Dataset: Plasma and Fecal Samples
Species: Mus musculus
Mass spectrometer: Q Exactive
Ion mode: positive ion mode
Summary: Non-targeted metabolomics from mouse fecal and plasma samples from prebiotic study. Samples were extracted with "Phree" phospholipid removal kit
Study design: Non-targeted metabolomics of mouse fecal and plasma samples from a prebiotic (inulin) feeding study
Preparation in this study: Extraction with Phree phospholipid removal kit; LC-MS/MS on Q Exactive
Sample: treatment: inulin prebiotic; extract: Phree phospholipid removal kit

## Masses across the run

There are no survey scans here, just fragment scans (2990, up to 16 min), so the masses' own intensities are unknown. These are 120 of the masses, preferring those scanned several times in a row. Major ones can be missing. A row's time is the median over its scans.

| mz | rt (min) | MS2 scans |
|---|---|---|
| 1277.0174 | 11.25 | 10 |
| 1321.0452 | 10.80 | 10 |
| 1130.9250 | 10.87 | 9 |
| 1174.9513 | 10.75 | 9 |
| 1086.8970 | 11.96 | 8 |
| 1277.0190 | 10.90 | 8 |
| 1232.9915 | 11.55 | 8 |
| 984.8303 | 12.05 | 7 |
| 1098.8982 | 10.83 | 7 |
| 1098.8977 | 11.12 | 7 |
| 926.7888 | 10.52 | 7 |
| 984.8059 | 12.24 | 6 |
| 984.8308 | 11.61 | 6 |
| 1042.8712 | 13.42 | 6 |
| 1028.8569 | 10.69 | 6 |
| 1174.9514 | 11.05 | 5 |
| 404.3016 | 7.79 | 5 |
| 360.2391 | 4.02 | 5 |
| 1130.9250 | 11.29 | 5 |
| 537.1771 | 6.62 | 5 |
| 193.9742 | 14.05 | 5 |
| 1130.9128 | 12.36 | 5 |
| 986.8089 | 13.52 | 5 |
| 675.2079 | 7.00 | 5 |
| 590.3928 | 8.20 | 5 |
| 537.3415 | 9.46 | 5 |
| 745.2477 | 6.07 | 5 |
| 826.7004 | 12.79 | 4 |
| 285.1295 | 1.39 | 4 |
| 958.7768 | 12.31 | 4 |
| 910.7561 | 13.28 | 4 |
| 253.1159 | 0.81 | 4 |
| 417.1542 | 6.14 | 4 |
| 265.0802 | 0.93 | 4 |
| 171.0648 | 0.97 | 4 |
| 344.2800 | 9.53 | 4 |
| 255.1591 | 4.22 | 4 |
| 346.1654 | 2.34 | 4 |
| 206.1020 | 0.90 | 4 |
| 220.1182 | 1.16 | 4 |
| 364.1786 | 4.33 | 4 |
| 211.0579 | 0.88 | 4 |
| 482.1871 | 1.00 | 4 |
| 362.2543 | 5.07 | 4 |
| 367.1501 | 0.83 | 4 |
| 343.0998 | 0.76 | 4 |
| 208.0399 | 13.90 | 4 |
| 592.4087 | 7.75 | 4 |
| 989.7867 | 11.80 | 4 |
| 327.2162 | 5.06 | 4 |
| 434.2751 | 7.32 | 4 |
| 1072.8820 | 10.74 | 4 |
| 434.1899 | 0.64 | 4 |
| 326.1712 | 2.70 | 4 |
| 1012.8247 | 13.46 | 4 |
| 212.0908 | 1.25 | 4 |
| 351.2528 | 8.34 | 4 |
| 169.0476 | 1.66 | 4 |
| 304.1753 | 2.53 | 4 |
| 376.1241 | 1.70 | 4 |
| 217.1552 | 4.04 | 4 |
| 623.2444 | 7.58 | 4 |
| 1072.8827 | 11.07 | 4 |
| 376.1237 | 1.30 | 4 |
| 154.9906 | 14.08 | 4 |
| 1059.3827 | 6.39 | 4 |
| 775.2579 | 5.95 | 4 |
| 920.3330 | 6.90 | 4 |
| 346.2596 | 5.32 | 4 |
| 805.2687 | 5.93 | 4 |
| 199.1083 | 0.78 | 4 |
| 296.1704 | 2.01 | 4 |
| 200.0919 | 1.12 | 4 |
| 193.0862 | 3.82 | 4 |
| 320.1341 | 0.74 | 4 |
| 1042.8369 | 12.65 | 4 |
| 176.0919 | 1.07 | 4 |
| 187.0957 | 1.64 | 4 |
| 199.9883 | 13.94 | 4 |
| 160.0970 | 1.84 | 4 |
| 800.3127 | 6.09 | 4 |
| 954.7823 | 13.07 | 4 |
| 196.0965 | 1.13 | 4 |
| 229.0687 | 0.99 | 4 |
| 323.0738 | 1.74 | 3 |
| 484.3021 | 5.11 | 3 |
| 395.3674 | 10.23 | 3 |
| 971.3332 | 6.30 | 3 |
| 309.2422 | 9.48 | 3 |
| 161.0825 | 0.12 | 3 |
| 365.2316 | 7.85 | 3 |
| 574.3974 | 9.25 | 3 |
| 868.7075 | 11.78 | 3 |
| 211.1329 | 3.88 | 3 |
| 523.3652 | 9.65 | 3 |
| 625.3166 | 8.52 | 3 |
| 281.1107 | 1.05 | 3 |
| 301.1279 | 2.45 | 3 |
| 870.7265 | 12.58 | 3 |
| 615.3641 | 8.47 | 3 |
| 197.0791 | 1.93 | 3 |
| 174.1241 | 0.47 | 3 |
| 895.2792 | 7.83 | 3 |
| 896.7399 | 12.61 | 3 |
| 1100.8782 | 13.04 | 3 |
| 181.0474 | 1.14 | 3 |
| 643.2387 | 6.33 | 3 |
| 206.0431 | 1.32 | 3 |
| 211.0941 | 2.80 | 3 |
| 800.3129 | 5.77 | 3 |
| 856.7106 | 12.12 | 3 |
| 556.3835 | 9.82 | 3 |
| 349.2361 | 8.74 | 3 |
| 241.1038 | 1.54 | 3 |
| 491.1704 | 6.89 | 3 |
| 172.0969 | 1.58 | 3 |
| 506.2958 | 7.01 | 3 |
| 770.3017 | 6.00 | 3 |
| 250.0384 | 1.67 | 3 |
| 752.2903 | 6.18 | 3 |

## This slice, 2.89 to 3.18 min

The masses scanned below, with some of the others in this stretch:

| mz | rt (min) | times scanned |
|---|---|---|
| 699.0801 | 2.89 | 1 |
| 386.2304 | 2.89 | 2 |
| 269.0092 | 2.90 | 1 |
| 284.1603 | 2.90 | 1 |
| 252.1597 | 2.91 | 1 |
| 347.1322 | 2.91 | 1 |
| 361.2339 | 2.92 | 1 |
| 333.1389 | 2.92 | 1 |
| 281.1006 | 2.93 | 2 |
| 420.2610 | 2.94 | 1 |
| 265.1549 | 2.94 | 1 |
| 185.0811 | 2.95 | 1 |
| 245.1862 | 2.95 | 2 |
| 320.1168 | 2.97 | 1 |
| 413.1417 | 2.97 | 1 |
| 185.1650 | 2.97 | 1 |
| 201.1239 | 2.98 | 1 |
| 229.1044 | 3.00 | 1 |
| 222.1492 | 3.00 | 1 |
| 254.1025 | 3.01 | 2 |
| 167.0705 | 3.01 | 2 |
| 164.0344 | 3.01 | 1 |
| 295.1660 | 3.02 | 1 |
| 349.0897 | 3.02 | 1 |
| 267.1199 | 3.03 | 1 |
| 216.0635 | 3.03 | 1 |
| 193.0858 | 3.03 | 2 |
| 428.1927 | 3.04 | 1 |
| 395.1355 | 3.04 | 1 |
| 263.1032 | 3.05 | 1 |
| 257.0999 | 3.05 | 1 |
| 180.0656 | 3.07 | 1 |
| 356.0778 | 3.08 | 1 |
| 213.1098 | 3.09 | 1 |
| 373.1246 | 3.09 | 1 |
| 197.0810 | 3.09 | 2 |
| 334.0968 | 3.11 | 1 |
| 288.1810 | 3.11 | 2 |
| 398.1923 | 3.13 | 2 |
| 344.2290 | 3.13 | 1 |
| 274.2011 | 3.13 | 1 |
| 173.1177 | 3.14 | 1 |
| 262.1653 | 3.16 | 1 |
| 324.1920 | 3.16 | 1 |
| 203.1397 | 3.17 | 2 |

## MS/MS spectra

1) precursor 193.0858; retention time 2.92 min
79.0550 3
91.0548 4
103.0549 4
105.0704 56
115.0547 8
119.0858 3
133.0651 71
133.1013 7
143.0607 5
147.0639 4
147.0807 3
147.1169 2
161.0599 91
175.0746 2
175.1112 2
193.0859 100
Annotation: The ion is C11H13O3+. Confidence 1.00.
Peak assignments:
  193.0859: precursor
  161.0599: C10H9O2+ (CH4O lost)
  133.0651: C9H9O+ (C2H4O2 lost)
  115.0547: C9H7+ (C2H6O3 lost)
  105.0704: C8H9+ (C3H4O3 lost)
  91.0548: C7H7+

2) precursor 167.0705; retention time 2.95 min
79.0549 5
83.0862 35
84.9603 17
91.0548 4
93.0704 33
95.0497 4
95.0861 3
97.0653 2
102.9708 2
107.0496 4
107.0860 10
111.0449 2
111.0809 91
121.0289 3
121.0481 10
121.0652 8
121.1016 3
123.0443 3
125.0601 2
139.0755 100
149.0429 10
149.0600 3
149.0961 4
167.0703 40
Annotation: The ion is C9H11O3+. Confidence 1.00.
Peak assignments:
  167.0703: precursor
  139.0755: C8H11O2+ (CO lost)
  121.0652: C8H9O+ (CH2O2 lost)
  111.0809: C7H11O+ (C2O2 lost)
  95.0497: C6H7O+ (C3H4O2 lost)
  93.0704: C7H9+ (C2H2O3 lost)
  83.0862: C6H11+ (C3O3 lost)
  79.0549: C6H7+ (C3H4O3 lost)

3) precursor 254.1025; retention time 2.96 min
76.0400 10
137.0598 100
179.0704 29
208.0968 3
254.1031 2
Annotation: Likely formula C12H15NO5 ([M+H]+, ion C12H16NO5+). Confidence 0.98. Likely class: Carboxylic acids and derivatives.
Peak assignments:
  254.1031: precursor
  179.0704: C10H11O3+ (C2H5NO2 lost)
  137.0598: C8H9O2+
  76.0400: C2H6NO2+
Ranked candidates for C12H15NO5 [M+H]+:
  2-[3-(4-hydroxy-3-methoxyphenyl)propanoylamino]acetic acid, COc1cc(CCC(=O)NCC(=O)O)ccc1O (in silico) (15%)
  other (85%)

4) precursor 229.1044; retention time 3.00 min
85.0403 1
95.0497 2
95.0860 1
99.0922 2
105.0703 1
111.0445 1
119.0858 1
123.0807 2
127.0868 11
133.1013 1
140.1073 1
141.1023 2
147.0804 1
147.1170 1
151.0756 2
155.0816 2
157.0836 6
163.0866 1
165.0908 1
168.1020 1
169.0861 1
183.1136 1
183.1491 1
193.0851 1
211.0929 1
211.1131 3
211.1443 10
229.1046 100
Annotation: The ion is C9H18NaO5+. This ion alone may not settle the call.

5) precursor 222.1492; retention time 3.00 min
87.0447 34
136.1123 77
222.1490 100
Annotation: The ion is C13H20NO2+. Confidence 0.99.
Peak assignments:
  222.1490: precursor
  136.1123: C9H14N+ (C4H6O2 lost)
  87.0447: C4H7O2+

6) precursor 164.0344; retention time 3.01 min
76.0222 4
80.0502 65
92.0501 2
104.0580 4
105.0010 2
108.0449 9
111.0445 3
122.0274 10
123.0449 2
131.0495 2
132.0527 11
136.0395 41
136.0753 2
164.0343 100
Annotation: Tentative composition C8H6NO3+. This spectrum alone may not be enough to confirm it. Confidence 0.84.
Peak assignments:
  164.0343: precursor
  136.0395: C7H6NO2+ (CO lost)
  108.0449: C6H6NO+ (C2O2 lost)
  80.0502: C5H6N+ (C3O3 lost)
Ranked candidates for C8H5NO3 [M+H]+:
  O=c1[nH]c2ccccc2oc1=O (11%)
  O=C1Oc2ccccc2C1=NO (in silico) (3%)
  other (86%)

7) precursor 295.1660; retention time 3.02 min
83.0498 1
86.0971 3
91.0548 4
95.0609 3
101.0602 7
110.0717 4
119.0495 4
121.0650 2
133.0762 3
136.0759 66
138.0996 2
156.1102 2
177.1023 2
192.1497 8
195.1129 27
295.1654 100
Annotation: Likely formula C15H22N2O4 ([M+H]+, ion C15H23N2O4+). Confidence 0.97. Likely class: Carboxylic acids and derivatives.
Peak assignments:
  295.1654: precursor
  195.1129: C10H15N2O2+
  136.0759: C8H10NO+
  133.0762: C8H9N2+
  119.0495: C8H7O+
  101.0602: C5H9O2+
  95.0609: C5H7N2+
  91.0548: C7H7+
Ranked candidates for C15H22N2O4 [M+H]+:
  H-Tyr-Ile-OH, CCC(C)C(NC(=O)C(N)Cc1ccc(O)cc1)C(=O)O (15%)
  H-Tyr-Leu-OH, CC(C)CC(NC(=O)C(N)Cc1ccc(O)cc1)C(=O)O (9%)
  other (76%)

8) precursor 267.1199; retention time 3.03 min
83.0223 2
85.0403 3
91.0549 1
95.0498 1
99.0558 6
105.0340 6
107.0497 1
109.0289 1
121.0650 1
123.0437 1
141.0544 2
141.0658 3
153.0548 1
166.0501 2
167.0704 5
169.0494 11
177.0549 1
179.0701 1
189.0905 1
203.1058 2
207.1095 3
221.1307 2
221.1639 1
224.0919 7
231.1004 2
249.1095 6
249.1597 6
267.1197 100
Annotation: Likely formula C12H20O5 ([M+Na]+, ion C12H20NaO5+). A better scan would help confirm this. Confidence 0.76.
Peak assignments:
  267.1197: precursor
  249.1095: C12H18NaO4+ (H2O lost)
  189.0905: C12H13O2+
  179.0701: C10H11O3+
  169.0494: C8H9O4+
  167.0704: C9H11O3+
  153.0548: C8H9O3+
  141.0544: C7H9O3+
  123.0437: C7H7O2+
  121.0650: C8H9O+
  109.0289: C6H5O2+
  107.0497: C7H7O+
  105.0340: C7H5O+
  95.0498: C6H7O+
  91.0549: C7H7+

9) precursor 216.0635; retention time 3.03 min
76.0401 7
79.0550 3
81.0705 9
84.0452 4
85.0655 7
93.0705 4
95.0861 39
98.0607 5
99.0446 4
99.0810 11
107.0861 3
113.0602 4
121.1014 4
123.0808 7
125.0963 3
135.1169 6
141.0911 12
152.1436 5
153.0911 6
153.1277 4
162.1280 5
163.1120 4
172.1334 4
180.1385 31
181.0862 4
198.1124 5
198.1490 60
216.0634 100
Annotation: The ion is C10H11NNaO3+. This ion alone may not settle the call.

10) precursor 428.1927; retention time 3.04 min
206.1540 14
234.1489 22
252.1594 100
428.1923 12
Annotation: Tentative composition C20H30NO9+. Confidence 0.53.
Peak assignments:
  428.1923: precursor
  252.1594: C14H22NO3+
  234.1489: C14H20NO2+
  206.1540: C13H20NO+

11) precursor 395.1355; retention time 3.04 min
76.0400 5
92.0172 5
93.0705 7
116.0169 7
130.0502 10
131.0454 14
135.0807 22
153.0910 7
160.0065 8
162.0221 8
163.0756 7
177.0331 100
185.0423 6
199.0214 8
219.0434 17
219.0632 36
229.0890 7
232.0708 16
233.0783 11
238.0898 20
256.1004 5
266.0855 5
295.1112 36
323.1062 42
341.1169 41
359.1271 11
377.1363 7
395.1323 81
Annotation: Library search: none. Formula: undetermined. By mass alone: 135.0807 C9H11O+, 130.0502 C5H8NO3+, 93.0705 C7H9+, 76.0400 C2H6NO2+.

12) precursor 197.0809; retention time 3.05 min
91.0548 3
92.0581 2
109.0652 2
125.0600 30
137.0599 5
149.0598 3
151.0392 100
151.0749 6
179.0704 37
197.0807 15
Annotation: [M+H]+ of C10H12O4; best candidate, uncertain: beta-Hydroxypropiovanillone, COc1cc(C(=O)CCO)ccc1O. Confidence 0.59. Likely class: Organooxygen compounds.
Peak assignments:
  197.0807: precursor
  179.0704: C10H11O3+ (H2O lost)
  151.0749: C9H11O2+ (CH2O2 lost)
  151.0392: C8H7O3+ (C2H6O lost)
  137.0599: C8H9O2+ (C2H4O2 lost)
  125.0600: C7H9O2+ (C3H4O2 lost)
Ranked candidates for C10H12O4 [M+H]+:
  beta-Hydroxypropiovanillone, COc1cc(C(=O)CCO)ccc1O (59%)
  3-hydroxy-1-(3-hydroxy-4-methoxyphenyl)propan-1-one, COc1ccc(C(=O)CCO)cc1O (3%)
  other (38%)

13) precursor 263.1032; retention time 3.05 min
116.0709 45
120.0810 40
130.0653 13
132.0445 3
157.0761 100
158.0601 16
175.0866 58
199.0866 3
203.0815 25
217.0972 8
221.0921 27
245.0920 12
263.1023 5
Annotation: Likely formula C13H14N2O4 ([M+H]+, ion C13H15N2O4+). Confidence 0.99. Likely class: Indoles and derivatives.
Peak assignments:
  263.1023: precursor
  245.0920: C13H13N2O3+ (H2O lost)
  221.0921: C11H13N2O3+ (C2H2O lost)
  217.0972: C12H13N2O2+ (CH2O2 lost)
  203.0815: C11H11N2O2+ (C2H4O2 lost)
  175.0866: C10H11N2O+ (C3H4O3 lost)
  158.0601: C10H8NO+
  157.0761: C10H9N2+
  130.0653: C9H8N+
  120.0810: C8H10N+
  116.0709: C5H10NO2+
Ranked candidates for C13H14N2O4 [M+H]+:
  CC(=O)N1C(C(=O)O)CC2(O)c3ccccc3NC12 (40%)
  2-acetamido-3-(2-oxo-1,3-dihydroindol-3-yl)propanoic acid, CC(=O)NC(CC1C(=O)Nc2ccccc21)C(=O)O (16%)
  other (44%)

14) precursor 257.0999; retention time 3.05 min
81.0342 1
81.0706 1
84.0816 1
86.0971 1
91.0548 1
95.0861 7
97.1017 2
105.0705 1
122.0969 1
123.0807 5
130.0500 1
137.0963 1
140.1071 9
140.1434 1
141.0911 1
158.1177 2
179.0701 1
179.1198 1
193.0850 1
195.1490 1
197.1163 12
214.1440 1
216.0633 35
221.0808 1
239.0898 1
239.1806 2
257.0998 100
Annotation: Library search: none. Formula: undetermined. By mass alone: 97.1017 C7H13+, 95.0861 C7H11+.

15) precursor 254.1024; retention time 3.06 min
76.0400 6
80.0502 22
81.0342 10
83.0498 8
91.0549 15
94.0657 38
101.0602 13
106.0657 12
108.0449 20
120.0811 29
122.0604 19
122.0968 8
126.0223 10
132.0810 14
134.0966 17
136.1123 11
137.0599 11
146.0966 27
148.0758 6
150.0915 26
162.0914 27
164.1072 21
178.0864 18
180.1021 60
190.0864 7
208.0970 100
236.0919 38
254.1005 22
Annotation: Likely formula C12H15NO5 ([M+H]+, ion C12H16NO5+). Confidence 0.93.
Peak assignments:
  254.1005: precursor
  236.0919: C12H14NO4+ (H2O lost)
  208.0970: C11H14NO3+ (CH2O2 lost)
  190.0864: C11H12NO2+ (CH2O2 + H2O lost)
  180.1021: C10H14NO2+ (C2H2O3 lost)
  178.0864: C10H12NO2+ (C2H4O3 lost)
  164.1072: C10H14NO+ (C2H2O4 lost)
  162.0914: C10H12NO+ (C2H4O4 lost)
  150.0915: C9H12NO+
  148.0758: C9H10NO+
  146.0966: C10H12N+
  137.0599: C8H9O2+
  136.1123: C9H14N+
  134.0966: C9H12N+
  132.0810: C9H10N+
  122.0968: C8H12N+
  122.0604: C7H8NO+
  120.0811: C8H10N+
  108.0449: C6H6NO+
  106.0657: C7H8N+
  101.0602: C5H9O2+
  94.0657: C6H8N+
  91.0549: C7H7+
  83.0498: C5H7O+
  81.0342: C5H5O+
  80.0502: C5H6N+
  76.0400: C2H6NO2+

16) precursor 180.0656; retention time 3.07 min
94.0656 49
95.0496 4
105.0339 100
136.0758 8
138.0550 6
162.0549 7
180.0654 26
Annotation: Likely formula C9H9NO3 ([M+H]+, ion C9H10NO3+). Confidence 0.98. Likely class: Benzene and substituted derivatives.
Peak assignments:
  180.0654: precursor
  162.0549: C9H8NO2+ (H2O lost)
  138.0550: C7H8NO2+ (C2H2O lost)
  136.0758: C8H10NO+ (CO2 lost)
  105.0339: C7H5O+ (C2H5NO2 lost)
  95.0496: C6H7O+ (C3H3NO2 lost)
  94.0656: C6H8N+ (C3H2O3 lost)
Ranked candidates for C9H9NO3 [M+H]+:
  4-Acetamidobenzoic acid, CC(=O)Nc1ccc(C(=O)O)cc1 (39%)
  Hippuric acid, O=C(O)CNC(=O)c1ccccc1 (5%)
  other (56%)

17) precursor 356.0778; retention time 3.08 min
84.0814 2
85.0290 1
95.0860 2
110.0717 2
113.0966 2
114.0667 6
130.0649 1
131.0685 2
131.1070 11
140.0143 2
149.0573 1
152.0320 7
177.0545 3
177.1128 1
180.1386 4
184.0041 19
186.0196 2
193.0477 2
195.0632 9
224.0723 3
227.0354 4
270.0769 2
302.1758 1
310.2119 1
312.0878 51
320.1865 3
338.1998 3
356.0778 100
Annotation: Likely formula C13H19NO7S ([M+Na]+, ion C13H19NNaO7S+). Confidence 0.88. Likely class: Carboxylic acids and derivatives. This ion alone may not settle the call.
Peak assignments:
  356.0778: precursor
  312.0878: C12H19NNaO5S+ (CO2 lost)
  270.0769: C10H17NNaO4S+ (C3H2O3 lost)
  227.0354: C8H12NaO4S+
  224.0723: C9H15NNaO2S+
  195.0632: C8H12NaO4+
  180.1386: C11H18NO+
  177.0545: C10H9O3+
  152.0320: C5H7NNaO3+
  131.1070: C7H15O2+
  84.0814: C5H10N+

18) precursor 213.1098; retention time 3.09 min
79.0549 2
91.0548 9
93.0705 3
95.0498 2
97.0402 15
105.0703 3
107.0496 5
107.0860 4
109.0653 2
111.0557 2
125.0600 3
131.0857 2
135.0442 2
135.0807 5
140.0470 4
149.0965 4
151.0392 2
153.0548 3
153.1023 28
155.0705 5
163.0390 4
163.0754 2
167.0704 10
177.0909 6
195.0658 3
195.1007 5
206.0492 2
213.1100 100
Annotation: Tentative composition C9H18NaO4+. This spectrum alone may not be enough to confirm it.

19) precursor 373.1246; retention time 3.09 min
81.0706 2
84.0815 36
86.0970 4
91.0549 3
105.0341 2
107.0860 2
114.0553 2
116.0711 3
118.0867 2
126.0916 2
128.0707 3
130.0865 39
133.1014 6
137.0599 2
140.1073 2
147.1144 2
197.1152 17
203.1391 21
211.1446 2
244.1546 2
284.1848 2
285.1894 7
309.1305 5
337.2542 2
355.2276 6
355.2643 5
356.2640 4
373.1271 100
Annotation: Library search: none. Candidate ion formulas, none certain: C15H21N2O9+ 0.47. By mass alone: 140.1073 C8H14NO+, 133.1014 C10H13+, 130.0865 C6H12NO2+, 128.0707 C6H10NO2+, 126.0916 C7H12NO+, 118.0867 C5H12NO2+, 116.0711 C5H10NO2+, 114.0553 C5H8NO2+, 107.0860 C8H11+, 91.0549 C7H7+, 86.0970 C5H12N+, 84.0815 C5H10N+, 81.0706 C6H9+. Commonly read as 84.0815 (lysine or pipecolate immonium), though other structures fit.

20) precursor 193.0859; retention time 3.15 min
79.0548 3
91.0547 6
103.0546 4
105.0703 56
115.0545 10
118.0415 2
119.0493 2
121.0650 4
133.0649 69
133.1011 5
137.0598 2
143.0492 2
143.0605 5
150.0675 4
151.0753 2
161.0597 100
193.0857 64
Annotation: The ion is C11H13O3+. Confidence 1.00.
Peak assignments:
  193.0857: precursor
  161.0597: C10H9O2+ (CH4O lost)
  133.0649: C9H9O+ (C2H4O2 lost)
  115.0545: C9H7+ (C2H6O3 lost)
  105.0703: C8H9+ (C3H4O3 lost)
  91.0547: C7H7+

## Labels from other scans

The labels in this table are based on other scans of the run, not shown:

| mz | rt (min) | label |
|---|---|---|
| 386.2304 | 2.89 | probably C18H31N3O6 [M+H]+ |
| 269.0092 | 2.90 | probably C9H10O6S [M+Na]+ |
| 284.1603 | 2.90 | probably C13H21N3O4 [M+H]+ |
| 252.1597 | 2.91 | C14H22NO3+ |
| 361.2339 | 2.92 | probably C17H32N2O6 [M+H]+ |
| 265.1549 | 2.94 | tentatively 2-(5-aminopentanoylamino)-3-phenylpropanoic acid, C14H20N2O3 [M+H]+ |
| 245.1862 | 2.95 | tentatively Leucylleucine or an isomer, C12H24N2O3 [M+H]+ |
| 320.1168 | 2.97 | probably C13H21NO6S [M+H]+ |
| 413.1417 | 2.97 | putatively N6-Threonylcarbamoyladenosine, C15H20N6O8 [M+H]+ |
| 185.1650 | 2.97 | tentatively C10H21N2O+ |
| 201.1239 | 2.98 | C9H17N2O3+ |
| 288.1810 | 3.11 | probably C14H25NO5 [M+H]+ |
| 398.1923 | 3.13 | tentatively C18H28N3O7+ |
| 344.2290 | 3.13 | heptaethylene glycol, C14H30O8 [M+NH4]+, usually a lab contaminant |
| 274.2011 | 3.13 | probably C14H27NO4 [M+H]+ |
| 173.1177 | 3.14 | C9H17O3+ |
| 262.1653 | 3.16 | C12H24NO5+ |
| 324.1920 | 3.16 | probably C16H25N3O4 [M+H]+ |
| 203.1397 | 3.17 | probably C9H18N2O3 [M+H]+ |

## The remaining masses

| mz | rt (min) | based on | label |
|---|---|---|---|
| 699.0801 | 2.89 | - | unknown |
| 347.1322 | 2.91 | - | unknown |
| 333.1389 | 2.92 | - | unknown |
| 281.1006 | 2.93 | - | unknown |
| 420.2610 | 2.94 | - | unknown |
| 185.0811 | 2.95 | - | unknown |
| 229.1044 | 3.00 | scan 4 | probably C9H18NaO5+ |
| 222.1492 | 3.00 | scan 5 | C13H20NO2+ |
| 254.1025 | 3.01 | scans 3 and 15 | probably C12H15NO5 [M+H]+ |
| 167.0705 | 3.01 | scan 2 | C9H11O3+ |
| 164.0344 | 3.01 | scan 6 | tentatively C8H6NO3+ |
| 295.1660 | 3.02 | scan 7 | probably C15H22N2O4 [M+H]+ |
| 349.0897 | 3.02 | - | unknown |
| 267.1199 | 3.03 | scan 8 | probably C12H20O5 [M+Na]+ |
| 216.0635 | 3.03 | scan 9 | probably C10H11NNaO3+ |
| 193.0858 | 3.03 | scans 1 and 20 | C11H13O3+ |
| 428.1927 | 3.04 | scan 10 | tentatively C20H30NO9+ |
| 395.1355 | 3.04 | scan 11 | unknown |
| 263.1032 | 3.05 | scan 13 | probably C13H14N2O4 [M+H]+ |
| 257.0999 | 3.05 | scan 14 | unknown |
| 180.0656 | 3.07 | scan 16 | probably C9H9NO3 [M+H]+ |
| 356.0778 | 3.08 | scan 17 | probably C13H19NO7S [M+Na]+ |
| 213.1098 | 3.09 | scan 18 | tentatively C9H18NaO4+ |
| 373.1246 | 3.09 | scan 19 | unknown |
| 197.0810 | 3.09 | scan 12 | tentatively beta-Hydroxypropiovanillone, C10H12O4 [M+H]+ |
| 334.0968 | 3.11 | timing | probably [M+H]+ of the molecule that gives 356.0778 (C13H19NO7S) |

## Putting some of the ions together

- At 3.08 min, 2 masses probably come from one molecule, C13H19NO7S: 356.0778 [M+Na]+ and 334.0968 [M+H]+.